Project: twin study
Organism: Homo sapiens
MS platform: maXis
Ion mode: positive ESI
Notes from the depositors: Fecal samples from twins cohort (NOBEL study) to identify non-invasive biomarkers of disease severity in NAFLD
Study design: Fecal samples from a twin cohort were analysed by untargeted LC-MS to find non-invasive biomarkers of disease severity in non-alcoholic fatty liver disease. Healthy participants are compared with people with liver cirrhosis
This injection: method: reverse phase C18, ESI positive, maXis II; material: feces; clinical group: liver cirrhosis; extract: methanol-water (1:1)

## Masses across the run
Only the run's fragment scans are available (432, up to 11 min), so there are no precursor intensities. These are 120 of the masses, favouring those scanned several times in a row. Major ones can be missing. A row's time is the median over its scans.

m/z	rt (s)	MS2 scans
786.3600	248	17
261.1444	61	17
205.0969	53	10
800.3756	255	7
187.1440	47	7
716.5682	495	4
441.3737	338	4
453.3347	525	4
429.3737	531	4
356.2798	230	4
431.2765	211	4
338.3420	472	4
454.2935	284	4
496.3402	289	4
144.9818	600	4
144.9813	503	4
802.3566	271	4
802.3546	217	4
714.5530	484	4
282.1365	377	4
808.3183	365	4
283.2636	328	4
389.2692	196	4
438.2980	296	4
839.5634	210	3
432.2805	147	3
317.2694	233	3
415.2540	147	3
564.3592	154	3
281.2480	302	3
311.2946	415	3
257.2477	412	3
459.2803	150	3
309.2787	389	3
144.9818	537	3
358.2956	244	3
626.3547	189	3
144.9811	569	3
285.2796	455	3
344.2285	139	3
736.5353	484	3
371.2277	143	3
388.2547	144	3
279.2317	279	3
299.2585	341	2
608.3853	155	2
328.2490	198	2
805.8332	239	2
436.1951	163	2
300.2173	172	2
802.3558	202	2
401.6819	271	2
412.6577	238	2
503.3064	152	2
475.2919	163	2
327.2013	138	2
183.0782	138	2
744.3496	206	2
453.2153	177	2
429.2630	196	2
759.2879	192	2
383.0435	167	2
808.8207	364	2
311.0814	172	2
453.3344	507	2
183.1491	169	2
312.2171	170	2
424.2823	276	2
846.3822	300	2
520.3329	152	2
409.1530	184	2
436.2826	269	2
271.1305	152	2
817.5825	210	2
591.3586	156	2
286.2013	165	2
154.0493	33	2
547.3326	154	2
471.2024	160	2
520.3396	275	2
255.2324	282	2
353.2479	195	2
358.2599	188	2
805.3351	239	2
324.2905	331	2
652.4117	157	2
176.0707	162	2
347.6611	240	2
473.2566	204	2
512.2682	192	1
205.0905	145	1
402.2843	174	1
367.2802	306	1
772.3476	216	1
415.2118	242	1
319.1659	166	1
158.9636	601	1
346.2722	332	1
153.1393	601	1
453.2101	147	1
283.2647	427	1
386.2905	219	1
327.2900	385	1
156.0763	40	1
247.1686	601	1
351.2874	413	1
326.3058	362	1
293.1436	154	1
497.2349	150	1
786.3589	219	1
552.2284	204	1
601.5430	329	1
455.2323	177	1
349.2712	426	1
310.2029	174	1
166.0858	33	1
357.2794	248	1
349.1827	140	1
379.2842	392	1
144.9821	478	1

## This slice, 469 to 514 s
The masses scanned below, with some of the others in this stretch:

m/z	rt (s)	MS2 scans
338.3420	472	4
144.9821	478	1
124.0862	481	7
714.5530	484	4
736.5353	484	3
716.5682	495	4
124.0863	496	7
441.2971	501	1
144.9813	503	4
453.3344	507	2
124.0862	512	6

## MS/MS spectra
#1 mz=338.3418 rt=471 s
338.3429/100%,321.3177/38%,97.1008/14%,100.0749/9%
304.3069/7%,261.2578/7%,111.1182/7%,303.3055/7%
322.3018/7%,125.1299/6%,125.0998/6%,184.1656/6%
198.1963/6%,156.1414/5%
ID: The ion is C22H44NO+.

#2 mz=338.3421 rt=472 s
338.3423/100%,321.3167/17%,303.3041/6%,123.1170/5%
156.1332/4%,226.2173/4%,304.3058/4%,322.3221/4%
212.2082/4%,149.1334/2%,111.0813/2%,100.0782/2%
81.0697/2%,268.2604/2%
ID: The ion is C22H44NO+.

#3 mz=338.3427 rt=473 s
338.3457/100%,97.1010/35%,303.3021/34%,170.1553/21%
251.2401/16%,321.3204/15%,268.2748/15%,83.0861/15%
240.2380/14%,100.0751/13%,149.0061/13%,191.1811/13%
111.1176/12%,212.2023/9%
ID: Low-mass fragments fit 97.1010 C7H13+, 83.0861 C6H11+. No confident formula. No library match.

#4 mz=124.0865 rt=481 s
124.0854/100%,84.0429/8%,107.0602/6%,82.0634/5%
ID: Likely formula C6H9N3 ([M+H]+, ion C6H10N3+).

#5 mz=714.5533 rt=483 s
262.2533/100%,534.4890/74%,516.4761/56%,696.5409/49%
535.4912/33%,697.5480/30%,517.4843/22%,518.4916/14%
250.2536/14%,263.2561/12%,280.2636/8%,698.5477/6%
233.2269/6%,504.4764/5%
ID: Tentatively the lipid HexCer 34:2;O3 (C40H75NO9, [M+H]+). Confidence 0.60.
Annotated peaks: 233.2269 = C17H29+; 250.2536 = C17H32N+; 262.2533 = C18H32N+; 280.2636 = C18H34NO+; 504.4764 = C33H62NO2+; 516.4761 = C34H62NO2+ (loss of C6H14O7); 518.4916 = C34H64NO2+ (loss of C6H12O7); 534.4890 = C34H64NO3+ (loss of C6H12O6); 696.5409 = C40H74NO8+ (loss of H2O); 697.5480 = C40H75NO8+•

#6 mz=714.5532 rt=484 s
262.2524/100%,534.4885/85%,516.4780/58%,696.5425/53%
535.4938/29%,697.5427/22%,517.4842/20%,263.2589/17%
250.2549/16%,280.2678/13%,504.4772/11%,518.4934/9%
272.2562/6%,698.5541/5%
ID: Tentatively the lipid HexCer 34:2;O3 (C40H75NO9, [M+H]+). Confidence 0.60.
Annotated peaks: 262.2524 = C18H32N+; 504.4772 = C33H62NO2+; 516.4780 = C34H62NO2+ (loss of C6H14O7); 518.4934 = C34H64NO2+ (loss of C6H12O7); 534.4885 = C34H64NO3+ (loss of C6H12O6); 696.5425 = C40H74NO8+ (loss of H2O)

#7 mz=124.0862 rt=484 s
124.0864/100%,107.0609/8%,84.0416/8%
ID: Likely formula C6H9N3 ([M+H]+, ion C6H10N3+). A better scan would help confirm this. Confidence 0.91.
Annotated peaks: 107.0609 = C6H7N2+ (loss of NH3); 124.0864 = C6H10N3+ (precursor)
Candidates for C6H9N3 [M+H]+, with the chance of each: 2-amino-4,6-dimethylpyrimidine, Cc1cc(C)nc(N)n1 0.34; 2,5-dimethylpyrimidin-4-amine, Cc1ncc(C)c(N)n1 0.16; other 0.50

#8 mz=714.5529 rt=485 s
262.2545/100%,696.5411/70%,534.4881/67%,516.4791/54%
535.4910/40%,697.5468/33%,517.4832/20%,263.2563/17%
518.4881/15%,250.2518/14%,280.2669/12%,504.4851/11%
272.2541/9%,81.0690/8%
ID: The ion is C40H76NO9+. Confidence 1.00. Likely class: Sphingolipids.
Annotated peaks: 81.0690 = C6H9+; 250.2518 = C17H32N+; 516.4791 = C34H62NO2+ (loss of C6H14O7); 534.4881 = C34H64NO3+ (loss of C6H12O6); 696.5411 = C40H74NO8+ (loss of H2O)

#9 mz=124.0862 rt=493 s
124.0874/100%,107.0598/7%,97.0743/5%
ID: Likely formula C6H9N3 ([M+H]+, ion C6H10N3+). A better scan would help confirm this. Confidence 0.85.
Annotated peaks: 107.0598 = C6H7N2+ (loss of NH3); 124.0874 = C6H10N3+ (precursor)
Candidates for C6H9N3 [M+H]+, with the chance of each: 2,5-dimethylpyrimidin-4-amine, Cc1ncc(C)c(N)n1 0.21; 2-amino-4,6-dimethylpyrimidine, Cc1cc(C)nc(N)n1 0.08; 2-methyl-5-methylidene-4H-pyrimidin-6-amine, C=C1CN=C(C)N=C1N 0.05; other 0.66

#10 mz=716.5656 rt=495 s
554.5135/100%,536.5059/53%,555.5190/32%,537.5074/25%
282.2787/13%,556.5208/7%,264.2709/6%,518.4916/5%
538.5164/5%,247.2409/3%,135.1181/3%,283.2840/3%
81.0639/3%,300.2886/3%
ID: [M+H-H2O]+ of HexCer 34:0;O4, C40H79NO10. Confidence 0.96.
Annotated peaks: 282.2787 = C18H36NO+; 518.4916 = C34H64NO2+ (loss of C6H14O7); 536.5059 = C34H66NO3+ (loss of C6H12O6); 538.5164 = C34H68NO3+ (loss of C6H10O6); 554.5135 = C34H68NO4+ (loss of C6H10O5)

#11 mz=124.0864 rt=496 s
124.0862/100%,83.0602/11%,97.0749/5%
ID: The ion is C6H10N3+. A better scan would help confirm this. Confidence 0.94.
Annotated peaks: 83.0602 = C4H7N2+ (loss of C2H3N); 124.0862 = C6H10N3+ (precursor)

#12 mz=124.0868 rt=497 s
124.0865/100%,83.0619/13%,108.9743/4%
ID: The ion is C6H10N3+. A better scan would help confirm this.

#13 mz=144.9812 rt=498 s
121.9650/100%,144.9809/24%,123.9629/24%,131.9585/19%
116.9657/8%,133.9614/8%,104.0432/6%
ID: Reads as inorganic or metal-containing ion. Confidence 0.80.

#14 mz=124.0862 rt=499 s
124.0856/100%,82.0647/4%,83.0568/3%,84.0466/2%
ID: Ion formula probably C6H10N3+. A better scan would help confirm this.

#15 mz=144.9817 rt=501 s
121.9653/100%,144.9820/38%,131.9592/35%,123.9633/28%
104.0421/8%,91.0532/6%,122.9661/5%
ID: Reads as inorganic or metal-containing ion. Confidence 0.80.

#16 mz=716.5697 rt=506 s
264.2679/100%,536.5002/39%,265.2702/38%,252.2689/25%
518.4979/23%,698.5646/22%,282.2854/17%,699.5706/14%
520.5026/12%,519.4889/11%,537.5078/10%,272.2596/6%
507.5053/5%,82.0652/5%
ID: Likely formula C40H77NO9 ([M+H]+, ion C40H78NO9+). Confidence 0.91. Likely class: Sphingolipids. A better scan would help confirm this.
Annotated peaks: 82.0652 = C5H8N+; 252.2689 = C17H34N+; 264.2679 = C18H34N+; 272.2596 = C16H34NO2+; 519.4889 = C38H63+; 536.5002 = C34H66NO3+ (loss of C6H12O6)

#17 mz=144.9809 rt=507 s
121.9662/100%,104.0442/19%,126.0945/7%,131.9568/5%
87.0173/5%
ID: Ion formula probably C2H7ClO3P+. A better scan would help confirm this. Much of the strong signal is not assigned to this ion.

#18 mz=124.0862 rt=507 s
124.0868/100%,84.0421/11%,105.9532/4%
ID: The ion is C6H10N3+. A better scan would help confirm this.

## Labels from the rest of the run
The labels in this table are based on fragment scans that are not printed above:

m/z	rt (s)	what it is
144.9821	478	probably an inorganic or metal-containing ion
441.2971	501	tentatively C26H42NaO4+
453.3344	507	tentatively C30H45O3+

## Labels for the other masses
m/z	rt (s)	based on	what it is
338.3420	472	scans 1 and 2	probably C22H44NO+
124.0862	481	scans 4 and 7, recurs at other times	probably C6H9N3 [M+H]+ (perhaps background, or a peak's tail)
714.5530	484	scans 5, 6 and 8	tentatively HexCer 34:2;O3, C40H75NO9 [M+H]+
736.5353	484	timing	probably [M+Na]+ of the molecule that gives 714.5530 (tentatively HexCer 34:2;O3)
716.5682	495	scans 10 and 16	HexCer 34:0;O4, C40H79NO10 [M+H-H2O]+
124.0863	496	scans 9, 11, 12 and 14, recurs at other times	probably C6H9N3 [M+H]+ (perhaps background, or a peak's tail)
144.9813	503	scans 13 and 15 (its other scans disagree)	probably an inorganic or metal-containing ion
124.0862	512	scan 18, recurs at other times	probably C6H10N3+ (perhaps background, or a peak's tail)

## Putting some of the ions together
- At 484 s, 2 masses probably come from one molecule, tentatively HexCer 34:2;O3 (C40H75NO9): 714.5530 [M+H]+ and 736.5353 [M+Na]+.